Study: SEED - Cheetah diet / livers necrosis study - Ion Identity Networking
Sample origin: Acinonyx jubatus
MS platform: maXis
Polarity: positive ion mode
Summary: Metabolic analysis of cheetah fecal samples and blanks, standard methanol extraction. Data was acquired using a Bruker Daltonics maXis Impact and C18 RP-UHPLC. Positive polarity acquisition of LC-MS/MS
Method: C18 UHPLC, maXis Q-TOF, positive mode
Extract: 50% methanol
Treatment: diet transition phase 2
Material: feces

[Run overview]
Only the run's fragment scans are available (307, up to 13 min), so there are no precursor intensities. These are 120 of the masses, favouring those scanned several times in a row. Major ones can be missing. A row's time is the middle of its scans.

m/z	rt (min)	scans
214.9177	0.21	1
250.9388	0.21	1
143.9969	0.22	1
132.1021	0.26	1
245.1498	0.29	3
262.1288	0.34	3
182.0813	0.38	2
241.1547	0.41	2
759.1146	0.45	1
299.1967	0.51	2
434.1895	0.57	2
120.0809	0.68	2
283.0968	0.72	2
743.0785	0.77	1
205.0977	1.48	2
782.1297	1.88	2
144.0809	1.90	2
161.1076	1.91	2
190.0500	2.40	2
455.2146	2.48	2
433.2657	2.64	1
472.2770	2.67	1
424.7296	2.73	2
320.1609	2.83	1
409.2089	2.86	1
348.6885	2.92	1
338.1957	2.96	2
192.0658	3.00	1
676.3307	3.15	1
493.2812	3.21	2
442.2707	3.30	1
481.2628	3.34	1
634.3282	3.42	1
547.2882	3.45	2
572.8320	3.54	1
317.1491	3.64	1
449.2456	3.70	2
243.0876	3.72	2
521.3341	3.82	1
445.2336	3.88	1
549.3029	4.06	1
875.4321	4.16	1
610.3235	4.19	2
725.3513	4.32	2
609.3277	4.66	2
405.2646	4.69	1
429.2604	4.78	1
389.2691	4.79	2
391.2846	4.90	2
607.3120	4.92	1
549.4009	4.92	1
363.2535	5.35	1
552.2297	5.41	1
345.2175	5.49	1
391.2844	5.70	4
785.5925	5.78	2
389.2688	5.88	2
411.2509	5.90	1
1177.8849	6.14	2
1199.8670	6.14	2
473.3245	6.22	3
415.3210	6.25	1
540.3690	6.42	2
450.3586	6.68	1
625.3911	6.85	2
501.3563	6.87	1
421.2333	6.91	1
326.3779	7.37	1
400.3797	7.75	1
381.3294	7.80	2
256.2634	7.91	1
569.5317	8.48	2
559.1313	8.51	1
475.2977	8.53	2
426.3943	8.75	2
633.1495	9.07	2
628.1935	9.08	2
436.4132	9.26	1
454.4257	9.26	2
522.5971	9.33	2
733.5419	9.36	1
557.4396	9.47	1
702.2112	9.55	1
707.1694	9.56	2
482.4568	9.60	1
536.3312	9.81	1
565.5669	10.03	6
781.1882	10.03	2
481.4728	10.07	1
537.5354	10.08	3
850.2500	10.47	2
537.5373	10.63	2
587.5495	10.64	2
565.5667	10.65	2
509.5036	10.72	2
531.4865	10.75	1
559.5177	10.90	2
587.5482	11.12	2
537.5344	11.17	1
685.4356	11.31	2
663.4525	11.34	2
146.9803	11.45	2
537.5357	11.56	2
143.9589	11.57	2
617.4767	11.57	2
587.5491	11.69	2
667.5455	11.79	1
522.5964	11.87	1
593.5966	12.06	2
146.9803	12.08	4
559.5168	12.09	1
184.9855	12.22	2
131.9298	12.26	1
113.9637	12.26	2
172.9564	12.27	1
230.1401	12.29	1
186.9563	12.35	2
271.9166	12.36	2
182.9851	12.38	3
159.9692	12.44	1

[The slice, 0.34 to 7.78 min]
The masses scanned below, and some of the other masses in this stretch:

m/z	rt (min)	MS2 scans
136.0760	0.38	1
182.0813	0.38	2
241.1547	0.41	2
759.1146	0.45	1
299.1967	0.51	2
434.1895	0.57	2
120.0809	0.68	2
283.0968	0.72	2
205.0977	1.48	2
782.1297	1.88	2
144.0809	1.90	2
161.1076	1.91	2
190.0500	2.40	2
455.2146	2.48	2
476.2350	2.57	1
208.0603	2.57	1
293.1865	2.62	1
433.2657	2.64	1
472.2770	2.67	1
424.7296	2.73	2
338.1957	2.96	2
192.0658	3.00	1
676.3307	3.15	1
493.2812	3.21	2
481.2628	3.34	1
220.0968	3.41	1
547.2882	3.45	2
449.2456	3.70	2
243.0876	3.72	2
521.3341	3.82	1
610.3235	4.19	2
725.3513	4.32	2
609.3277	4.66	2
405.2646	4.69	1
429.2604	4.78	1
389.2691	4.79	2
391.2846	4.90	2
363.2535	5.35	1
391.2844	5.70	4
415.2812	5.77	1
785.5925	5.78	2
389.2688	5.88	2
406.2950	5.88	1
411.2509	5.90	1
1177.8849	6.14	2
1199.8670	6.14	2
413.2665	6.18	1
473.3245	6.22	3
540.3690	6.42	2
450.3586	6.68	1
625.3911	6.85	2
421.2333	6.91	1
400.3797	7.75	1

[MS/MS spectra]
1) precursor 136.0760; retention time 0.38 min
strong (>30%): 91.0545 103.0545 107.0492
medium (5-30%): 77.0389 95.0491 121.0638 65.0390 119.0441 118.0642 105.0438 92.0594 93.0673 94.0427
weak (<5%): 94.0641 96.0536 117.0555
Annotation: Ion formula C8H10NO+; adduct and structure open. May be an in-source fragment.
Assigned peaks: 65.0390: C5H5+ | 77.0389: C6H5+ | 91.0545: C7H7+ | 95.0491: C6H7O+ | 107.0492: C7H7O+

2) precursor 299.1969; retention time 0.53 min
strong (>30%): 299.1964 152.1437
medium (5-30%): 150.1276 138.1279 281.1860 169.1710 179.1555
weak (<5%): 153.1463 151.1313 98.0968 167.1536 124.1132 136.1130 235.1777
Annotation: Likely formula C15H26N2O4 ([M+H]+, ion C15H27N2O4+). Class: Quinolizidines.
Structure candidates for C15H26N2O4 [M+H]+, most likely first: 16% O=C(O)CCC(O)C(=O)NCC1CCCN2CCCCC12 (in silico) | 3% O=C(CC(O)CO)C(=O)NCC1CCCN2CCCCC12 (in silico) | 81% other
Assigned peaks: 98.0968: C6H12N+ | 124.1132: C8H14N+ | 136.1130: C9H14N+ | 138.1279: C9H16N+ | 150.1276: C10H16N+ | 152.1437: C10H18N+ | 167.1536: C10H19N2+ | 169.1710: C10H21N2+ | 179.1555: C11H19N2+ | 281.1860: C15H25N2O3+ | 299.1964: C15H27N2O4+ (precursor)

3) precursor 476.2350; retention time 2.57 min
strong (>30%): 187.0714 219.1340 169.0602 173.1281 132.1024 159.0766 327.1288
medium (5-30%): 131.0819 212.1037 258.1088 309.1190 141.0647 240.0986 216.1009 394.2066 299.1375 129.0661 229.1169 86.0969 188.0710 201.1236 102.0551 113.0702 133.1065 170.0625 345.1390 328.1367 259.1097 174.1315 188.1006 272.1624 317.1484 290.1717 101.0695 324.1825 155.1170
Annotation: Likely formula C19H33N5O9 ([M+H]+, ion C19H34N5O9+). Class: Carboxylic acids and derivatives.
Assigned peaks: 86.0969: C5H12N+ | 102.0551: C4H8NO2+ | 113.0702: C5H9N2O+ | 129.0661: C5H9N2O2+ | 131.0819: C5H11N2O2+ | 132.1024: C6H14NO2+ | 159.0766: C6H11N2O3+ | 169.0602: C7H9N2O3+ | 173.1281: C8H17N2O2+ | 187.0714: C7H11N2O4+ | 188.0710: C11H10NO2+ | 201.1236: C9H17N2O3+ | 212.1037: C9H14N3O3+ | 216.1009: C11H12N4O+• | 219.1340: C9H19N2O4+ | 229.1169: C8H15N5O3+• | 240.0986: C10H14N3O4+ | 258.1088: C10H16N3O5+ | 290.1717: C12H24N3O5+ | 299.1375: C14H21NO6+• | 309.1190: C12H21O9+ | 324.1825: C18H22N5O+ | 328.1367: C10H22N3O9+ | 394.2066: C17H32NO9+

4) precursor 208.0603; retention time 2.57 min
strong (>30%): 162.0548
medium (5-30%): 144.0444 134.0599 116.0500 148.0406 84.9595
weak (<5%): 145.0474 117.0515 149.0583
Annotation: Likely formula C10H9NO4 ([M+H]+, ion C10H10NO4+). Class: Indoles and derivatives.
Structure candidates for C10H9NO4 [M+H]+, most likely first: 14% 2-(7-hydroxy-2-oxo-1,3-dihydroindol-3-yl)acetic acid, O=C(O)CC1C(=O)Nc2c(O)cccc21 | 5% 2-(6-hydroxy-2-oxo-1,3-dihydroindol-3-yl)acetic acid, O=C(O)CC1C(=O)Nc2cc(O)ccc21 | 3% 2-(5-hydroxy-2-oxo-1,3-dihydroindol-3-yl)acetic acid, O=C(O)CC1C(=O)Nc2ccc(O)cc21 (in silico) | 78% other
Assigned peaks: 116.0500: C8H6N+ | 134.0599: C8H8NO+ | 144.0444: C9H6NO+ | 162.0548: C9H8NO2+

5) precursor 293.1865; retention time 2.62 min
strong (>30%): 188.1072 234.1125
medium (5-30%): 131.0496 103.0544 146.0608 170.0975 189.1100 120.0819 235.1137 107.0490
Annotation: Likely formula C16H25N2O3 ([M]+, ion C16H25N2O3+). Class: Carboxylic acids and derivatives.
Structure candidates for C16H25N2O3 [M]+, most likely first: 22% C[N+](C)(C)CCCC(=O)NC(Cc1ccccc1)C(=O)O (in silico) | 78% other
Assigned peaks: 103.0544: C8H7+ | 107.0490: C7H7O+ | 120.0819: C8H10N+ | 131.0496: C9H7O+ | 146.0608: C9H8NO+ | 188.1072: C12H14NO+ | 234.1125: C13H16NO3+

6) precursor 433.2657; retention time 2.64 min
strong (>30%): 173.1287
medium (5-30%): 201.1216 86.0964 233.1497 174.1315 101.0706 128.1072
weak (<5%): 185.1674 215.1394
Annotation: Likely formula C19H36N4O7 ([M+H]+, ion C19H37N4O7+).
Structure candidates for C19H36N4O7 [M+H]+, most likely first: 8% CC(C)CC(NC(=O)C(NC(=O)C(N)C(C)O)C(C)C)C(=O)NC(C(=O)O)C(C)O (in silico) | 3% CCC(C)C(NC(=O)C(NC(=O)C(N)C(C)O)C(C)C)C(=O)NC(C(=O)O)C(C)O (in silico) | 89% other
Assigned peaks: 86.0964: C5H12N+ | 101.0706: C4H9N2O+ | 128.1072: C7H14NO+ | 173.1287: C8H17N2O2+ | 215.1394: C10H19N2O3+ | 233.1497: C10H21N2O4+

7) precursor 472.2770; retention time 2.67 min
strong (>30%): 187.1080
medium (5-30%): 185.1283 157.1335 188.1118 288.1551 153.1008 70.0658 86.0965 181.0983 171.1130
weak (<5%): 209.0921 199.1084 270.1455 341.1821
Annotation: Likely formula C21H37N5O7 ([M+H]+, ion C21H38N5O7+). Class: Polypeptides.
Structure candidates for C21H37N5O7 [M+H]+, most likely first: 8% CC(C)CC(N)C(=O)NC(C)C(=O)NC(C(=O)N1CCCC1C(=O)NC(C)C(=O)O)C(C)O (in silico) | 3% CCC(C)C(N)C(=O)NC(C)C(=O)NC(C(=O)N1CCCC1C(=O)NC(C)C(=O)O)C(C)O (in silico) | 89% other
Assigned peaks: 70.0658: C4H8N+ | 86.0965: C5H12N+ | 157.1335: C8H17N2O+ | 171.1130: C8H15N2O2+ | 181.0983: C9H13N2O2+ | 185.1283: C9H17N2O2+ | 187.1080: C8H15N2O3+ | 199.1084: C9H15N2O3+ | 209.0921: C10H13N2O3+ | 270.1455: C12H20N3O4+ | 288.1551: C12H22N3O5+ | 341.1821: C15H25N4O5+

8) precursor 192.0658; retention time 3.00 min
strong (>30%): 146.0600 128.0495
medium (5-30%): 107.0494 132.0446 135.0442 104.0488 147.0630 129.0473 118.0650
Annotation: C10H9NO3, seen as [M+H]+. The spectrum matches (2-oxo-2,3-dihydro-1H-indol-3-yl)acetic acid, O=C(O)CC1C(O)=Nc2ccccc21 (MSI level 2). The isomer 2-oxo-1,2,3,4-tetrahydroquinoline-4-carboxylic acid (O=C1CC(C(=O)O)c2ccccc2N1) fits about as well. Class: Organoheterocyclic compounds / Indoles and derivatives.
Assigned peaks: 104.0488: C7H6N+ | 118.0650: C8H8N+ | 128.0495: C9H6N+ | 132.0446: C8H6NO+ | 146.0600: C9H8NO+

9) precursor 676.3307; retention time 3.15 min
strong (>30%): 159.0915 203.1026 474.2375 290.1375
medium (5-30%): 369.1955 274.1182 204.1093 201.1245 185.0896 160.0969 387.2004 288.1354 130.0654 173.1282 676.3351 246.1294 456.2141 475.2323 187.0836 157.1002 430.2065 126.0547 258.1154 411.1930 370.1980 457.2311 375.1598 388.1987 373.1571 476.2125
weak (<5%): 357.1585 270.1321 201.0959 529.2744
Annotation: Likely formula C31H45N7O10 ([M+H]+, ion C31H46N7O10+). Class: Polypeptides.
Structure candidates for C31H45N7O10 [M+H]+, most likely first: 19% CC(C)C(N)C(=O)NC(C(=O)NC(Cc1c[nH]c2ccccc12)C(=O)NC(CO)C(=O)N1CCCC1C(=O)NC(CO)C(=O)O)C(C)O (in silico) | 81% other
Assigned peaks: 126.0547: C6H8NO2+ | 130.0654: C9H8N+ | 159.0915: C10H11N2+ | 173.1282: C8H17N2O2+ | 187.0836: C6H11N4O3+ | 201.1245: C9H17N2O3+ | 203.1026: C8H15N2O4+ | 204.1093: C6H14N5O3+ | 270.1321: C9H16N7O3+ | 274.1182: C14H16N3O3+ | 288.1354: C15H18N3O3+ | 373.1571: C11H25N4O10+ | 375.1598: C24H23O4+ | 411.1930: C23H27N2O5+ | 456.2141: C24H30N3O6+ | 676.3351: C31H46N7O10+ (precursor)

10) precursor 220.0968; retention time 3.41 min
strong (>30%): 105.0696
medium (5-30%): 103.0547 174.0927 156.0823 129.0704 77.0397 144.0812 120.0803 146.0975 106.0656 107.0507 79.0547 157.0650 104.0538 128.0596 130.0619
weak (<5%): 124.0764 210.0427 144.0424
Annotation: Ion formula C12H14NO3+; adduct and structure open. Class: Carboxylic acids and derivatives.
Assigned peaks: 77.0397: C6H5+ | 79.0547: C6H7+ | 103.0547: C8H7+ | 105.0696: C8H9+ | 106.0656: C7H8N+ | 120.0803: C8H10N+ | 124.0764: C7H10NO+ | 129.0704: C10H9+ | 144.0812: C10H10N+ | 146.0975: C10H12N+ | 157.0650: C11H9O+

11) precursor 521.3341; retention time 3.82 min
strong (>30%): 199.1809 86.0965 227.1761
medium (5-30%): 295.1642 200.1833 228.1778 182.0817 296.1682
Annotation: Likely formula C27H44N4O6 ([M+H]+, ion C27H45N4O6+). Class: Polypeptides.
Assigned peaks: 86.0965: C5H12N+ | 182.0817: C9H12NO3+ | 199.1809: C11H23N2O+ | 227.1761: C12H23N2O2+

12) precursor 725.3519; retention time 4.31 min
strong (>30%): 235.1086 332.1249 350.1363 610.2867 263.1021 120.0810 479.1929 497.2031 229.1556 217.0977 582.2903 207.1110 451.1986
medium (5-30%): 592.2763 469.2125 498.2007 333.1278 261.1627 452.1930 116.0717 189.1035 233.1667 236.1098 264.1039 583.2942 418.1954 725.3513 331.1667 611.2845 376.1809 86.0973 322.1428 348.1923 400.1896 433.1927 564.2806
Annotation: Likely formula C36H48N6O10 ([M+H]+, ion C36H49N6O10+).
Assigned peaks: 86.0973: C5H12N+ | 116.0717: C5H10NO2+ | 120.0810: C8H10N+ | 217.0977: C12H13N2O2+ | 229.1556: C11H21N2O3+ | 235.1086: C12H15N2O3+ | 263.1021: C13H15N2O4+ | 332.1249: C16H18N3O5+ | 348.1923: C18H26N3O4+ | 376.1809: C26H22N3+ | 433.1927: C17H29N4O9+ | 469.2125: C29H29N2O4+ | 497.2031: C25H29N4O7+ | 582.2903: C27H42N4O10+• | 592.2763: C31H38N5O7+ | 610.2867: C31H40N5O8+ | 725.3513: C36H49N6O10+ (precursor)

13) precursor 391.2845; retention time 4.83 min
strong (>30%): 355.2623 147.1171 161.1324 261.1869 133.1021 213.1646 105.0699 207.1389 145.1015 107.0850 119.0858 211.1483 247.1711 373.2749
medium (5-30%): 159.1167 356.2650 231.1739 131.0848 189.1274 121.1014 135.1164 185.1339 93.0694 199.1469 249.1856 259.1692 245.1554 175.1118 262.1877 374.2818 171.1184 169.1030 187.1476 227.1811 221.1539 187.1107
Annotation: Ion formula C24H39O4+; adduct and structure open. Class: Steroids and steroid derivatives.
Assigned peaks: 93.0694: C7H9+ | 105.0699: C8H9+ | 107.0850: C8H11+ | 119.0858: C9H11+ | 121.1014: C9H13+ | 131.0848: C10H11+ | 133.1021: C10H13+ | 135.1164: C10H15+ | 145.1015: C11H13+ | 147.1171: C11H15+ | 159.1167: C12H15+ | 161.1324: C12H17+ | 175.1118: C12H15O+ | 187.1476: C14H19+ | 189.1274: C13H17O+ | 207.1389: C13H19O2+ | 211.1483: C16H19+ | 213.1646: C16H21+ | 221.1539: C14H21O2+ | 231.1739: C16H23O+ | 249.1856: C16H25O2+ | 259.1692: C17H23O2+ | 355.2623: C24H35O2+ | 373.2749: C24H37O3+ | 374.2818: C24H38O3+•

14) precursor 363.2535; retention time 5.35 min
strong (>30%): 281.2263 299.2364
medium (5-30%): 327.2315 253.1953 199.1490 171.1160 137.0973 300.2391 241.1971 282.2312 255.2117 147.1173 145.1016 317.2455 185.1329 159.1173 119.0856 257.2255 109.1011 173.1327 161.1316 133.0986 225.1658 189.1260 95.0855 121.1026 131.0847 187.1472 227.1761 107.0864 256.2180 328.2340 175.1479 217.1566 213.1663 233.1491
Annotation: Ion formula C22H35O4+; adduct and structure open. Class: Steroids and steroid derivatives.
Structure candidates for C22H34O4 [M+H]+, most likely first: 6% CC(=O)C1CCC2C3CCC4(C(=O)O)CC(O)CCC4(C)C3CCC12C | 6% CC(=O)C1(O)CCC2C3CCC4CC(OC=O)CCC4(C)C3CCC21C (in silico) | 6% CC(C(=O)O)C1CCC2C3CCC4CC(O)CCC4(C)C3C(=O)CC12C | 82% other
Assigned peaks: 95.0855: C7H11+ | 107.0864: C8H11+ | 109.1011: C8H13+ | 119.0856: C9H11+ | 137.0973: C9H13O+ | 145.1016: C11H13+ | 147.1173: C11H15+ | 159.1173: C12H15+ | 173.1327: C13H17+ | 175.1479: C13H19+ | 185.1329: C14H17+ | 199.1490: C15H19+ | 253.1953: C19H25+ | 255.2117: C19H27+ | 281.2263: C21H29+ | 299.2364: C21H31O+ | 327.2315: C22H31O2+

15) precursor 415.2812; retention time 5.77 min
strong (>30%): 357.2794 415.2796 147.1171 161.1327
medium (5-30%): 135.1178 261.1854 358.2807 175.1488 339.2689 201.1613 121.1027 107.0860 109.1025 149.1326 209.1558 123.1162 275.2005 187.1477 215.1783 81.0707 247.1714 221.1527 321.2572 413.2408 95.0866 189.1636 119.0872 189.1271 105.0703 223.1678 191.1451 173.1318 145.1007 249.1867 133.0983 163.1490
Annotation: Level 3: C24H40O4 | [M+Na]+ | Isodeoxycholic acid or isomer | CC(CCC(=O)O)C1CCC2C3C(O)CC4CCCCC4(C)C3CC(O)C12C The isomer CC(CCC(=O)O)C1CCC2C3CCC4C(O)C(O)CCC4(C)C3CCC12C fits about as well. Compound class: Lipids and lipid-like molecules > Steroids and steroid derivatives.
Assigned peaks: 95.0866: C7H11+ | 105.0703: C8H9+ | 107.0860: C8H11+ | 135.1178: C10H15+ | 147.1171: C11H15+ | 149.1326: C11H17+ | 161.1327: C12H17+ | 163.1490: C12H19+ | 173.1318: C13H17+ | 175.1488: C13H19+ | 187.1477: C14H19+ | 189.1636: C14H21+ | 223.1678: C12H24NaO2+ | 261.1854: C17H25O2+ | 275.2005: C18H27O2+ | 321.2572: C24H33+ | 339.2689: C24H35O+ | 357.2794: C24H37O2+ | 415.2796: C24H40NaO4+ (precursor)

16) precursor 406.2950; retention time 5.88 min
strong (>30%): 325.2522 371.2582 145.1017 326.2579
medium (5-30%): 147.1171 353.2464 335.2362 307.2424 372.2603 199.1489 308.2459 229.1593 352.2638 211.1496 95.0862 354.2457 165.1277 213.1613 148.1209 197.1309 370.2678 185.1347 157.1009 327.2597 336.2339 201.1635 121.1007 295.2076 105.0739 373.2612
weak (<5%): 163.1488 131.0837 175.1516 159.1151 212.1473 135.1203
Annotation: Likely formula C24H36O4 ([M+NH4]+, ion C24H40NO4+). Class: Steroids and steroid derivatives.
Structure candidates for C24H36O4 [M+NH4]+, most likely first: 45% 3,12-Diketocholanic acid, CC(CCC(=O)O)C1CCC2C3CCC4CC(=O)CCC4(C)C3CC(=O)C12C | 7% 3,7-Diketocholanic acid, CC(CCC(=O)O)C1CCC2C3C(=O)CC4CC(=O)CCC4(C)C3CCC12C | 48% other
Assigned peaks: 95.0862: C7H11+ | 121.1007: C9H13+ | 145.1017: C11H13+ | 147.1171: C11H15+ | 157.1009: C12H13+ | 163.1488: C12H19+ | 165.1277: C11H17O+ | 199.1489: C15H19+ | 201.1635: C15H21+ | 229.1593: C16H21O+ | 307.2424: C23H31+ | 325.2522: C23H33O+ | 335.2362: C24H31O+ | 336.2339: C23H30NO+ | 352.2638: C24H34NO+ | 371.2582: C24H35O3+

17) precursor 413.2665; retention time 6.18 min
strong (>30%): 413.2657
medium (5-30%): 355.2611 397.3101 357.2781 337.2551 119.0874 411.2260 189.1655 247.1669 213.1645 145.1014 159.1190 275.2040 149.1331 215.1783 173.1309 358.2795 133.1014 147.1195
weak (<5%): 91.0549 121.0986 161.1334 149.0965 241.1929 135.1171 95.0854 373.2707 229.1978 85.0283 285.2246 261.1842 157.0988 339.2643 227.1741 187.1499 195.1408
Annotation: Ion formula C24H38NaO4+; adduct and structure open. Class: Steroids and steroid derivatives. May be an in-source fragment.
Assigned peaks: 85.0283: C4H5O2+ | 91.0549: C7H7+ | 95.0854: C7H11+ | 133.1014: C10H13+ | 135.1171: C10H15+ | 145.1014: C11H13+ | 149.0965: C10H13O+ | 149.1331: C11H17+ | 161.1334: C12H17+ | 213.1645: C16H21+ | 247.1669: C14H24NaO2+ | 261.1842: C17H25O2+ | 355.2611: C22H36NaO2+ | 413.2657: C24H38NaO4+ (precursor)

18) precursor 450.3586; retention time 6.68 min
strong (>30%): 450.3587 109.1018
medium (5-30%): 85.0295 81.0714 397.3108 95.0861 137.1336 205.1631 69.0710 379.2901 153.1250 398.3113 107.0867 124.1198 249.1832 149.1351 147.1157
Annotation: Ion formula C27H48NO4+; adduct and structure open.
Assigned peaks: 85.0295: C4H5O2+ | 95.0861: C7H11+ | 109.1018: C8H13+ | 137.1336: C10H17+ | 397.3108: C27H41O2+ | 450.3587: C27H48NO4+ (precursor)

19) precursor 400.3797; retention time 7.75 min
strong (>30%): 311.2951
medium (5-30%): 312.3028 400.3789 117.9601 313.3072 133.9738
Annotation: Ion formula C24H50NO3+; adduct and structure open.
Structure candidates for C24H50NO3 [M]+, most likely first: 40% 2-hydroxyethyl-dimethyl-(2-octadecanoyloxyethyl)azanium, CCCCCCCCCCCCCCCCCC(=O)OCC[N+](C)(C)CCO | 60% other
Assigned peaks: 311.2951: C20H39O2+ | 400.3789: C24H50NO3+ (precursor)

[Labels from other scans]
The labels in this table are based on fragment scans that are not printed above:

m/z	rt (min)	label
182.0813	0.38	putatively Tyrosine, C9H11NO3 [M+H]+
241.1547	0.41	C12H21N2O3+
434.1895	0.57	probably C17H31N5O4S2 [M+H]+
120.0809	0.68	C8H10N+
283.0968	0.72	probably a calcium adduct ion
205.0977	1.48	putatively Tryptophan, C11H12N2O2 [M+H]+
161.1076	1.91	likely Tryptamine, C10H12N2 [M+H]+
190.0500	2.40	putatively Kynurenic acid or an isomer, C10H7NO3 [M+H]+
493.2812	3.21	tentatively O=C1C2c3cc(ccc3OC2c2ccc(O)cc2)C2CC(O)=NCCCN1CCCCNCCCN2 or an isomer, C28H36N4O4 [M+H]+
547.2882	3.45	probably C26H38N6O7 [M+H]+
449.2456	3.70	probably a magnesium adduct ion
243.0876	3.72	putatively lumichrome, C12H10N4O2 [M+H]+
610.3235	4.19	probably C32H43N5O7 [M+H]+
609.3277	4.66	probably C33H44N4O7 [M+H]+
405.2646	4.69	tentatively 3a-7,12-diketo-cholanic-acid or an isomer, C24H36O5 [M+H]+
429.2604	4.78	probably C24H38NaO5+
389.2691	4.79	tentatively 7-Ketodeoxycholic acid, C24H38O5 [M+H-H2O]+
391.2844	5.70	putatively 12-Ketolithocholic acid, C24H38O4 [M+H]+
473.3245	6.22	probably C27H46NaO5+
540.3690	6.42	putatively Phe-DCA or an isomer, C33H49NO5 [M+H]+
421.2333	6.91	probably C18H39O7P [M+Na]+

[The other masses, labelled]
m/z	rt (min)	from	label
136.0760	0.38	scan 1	C8H10NO+
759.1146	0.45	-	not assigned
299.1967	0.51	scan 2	probably C15H26N2O4 [M+H]+
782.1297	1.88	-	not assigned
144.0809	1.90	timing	probably [M+H-NH3]+ of the molecule that gives 161.1076 (likely Tryptamine)
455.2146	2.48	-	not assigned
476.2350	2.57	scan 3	probably C19H33N5O9 [M+H]+
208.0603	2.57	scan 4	probably C10H9NO4 [M+H]+
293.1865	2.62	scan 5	probably C16H25N2O3 [M]+
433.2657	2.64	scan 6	probably C19H36N4O7 [M+H]+
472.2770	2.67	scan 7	probably C21H37N5O7 [M+H]+
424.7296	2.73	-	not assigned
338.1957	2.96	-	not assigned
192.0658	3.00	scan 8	putatively (2-oxo-2,3-dihydro-1H-indol-3-yl)acetic acid or an isomer, C10H9NO3 [M+H]+
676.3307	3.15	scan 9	probably C31H45N7O10 [M+H]+
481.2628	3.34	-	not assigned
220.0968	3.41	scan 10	C12H14NO3+
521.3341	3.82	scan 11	probably C27H44N4O6 [M+H]+
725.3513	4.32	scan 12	probably C36H48N6O10 [M+H]+
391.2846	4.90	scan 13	C24H39O4+
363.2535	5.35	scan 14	C22H35O4+
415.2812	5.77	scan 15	tentatively Isodeoxycholic acid or an isomer, C24H40O4 [M+Na]+
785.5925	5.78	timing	probably [2M+H]+ of the molecule that gives 415.2812 (tentatively Isodeoxycholic acid or an isomer)
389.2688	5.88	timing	probably [M+H]+ of the molecule that gives 406.2950 (C24H36O4)
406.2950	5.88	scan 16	probably C24H36O4 [M+NH4]+
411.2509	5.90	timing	probably [M+Na]+ of the molecule that gives 406.2950 (C24H36O4)
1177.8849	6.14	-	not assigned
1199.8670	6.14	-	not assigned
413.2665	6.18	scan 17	C24H38NaO4+
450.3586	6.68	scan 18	C27H48NO4+
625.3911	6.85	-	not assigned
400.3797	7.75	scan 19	C24H50NO3+

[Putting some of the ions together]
- At 1.91 min, 2 masses probably come from one molecule, likely Tryptamine (C10H12N2): 161.1076 [M+H]+ and 144.0809 [M+H-NH3]+.
- At 5.77 min, 2 masses probably come from one molecule, tentatively Isodeoxycholic acid or an isomer (C24H40O4): 415.2812 [M+Na]+ and 785.5925 [2M+H]+.
- At 5.88 min, 3 masses probably come from one molecule, C24H36O4: 406.2950 [M+NH4]+, 389.2688 [M+H]+ and 411.2509 [M+Na]+.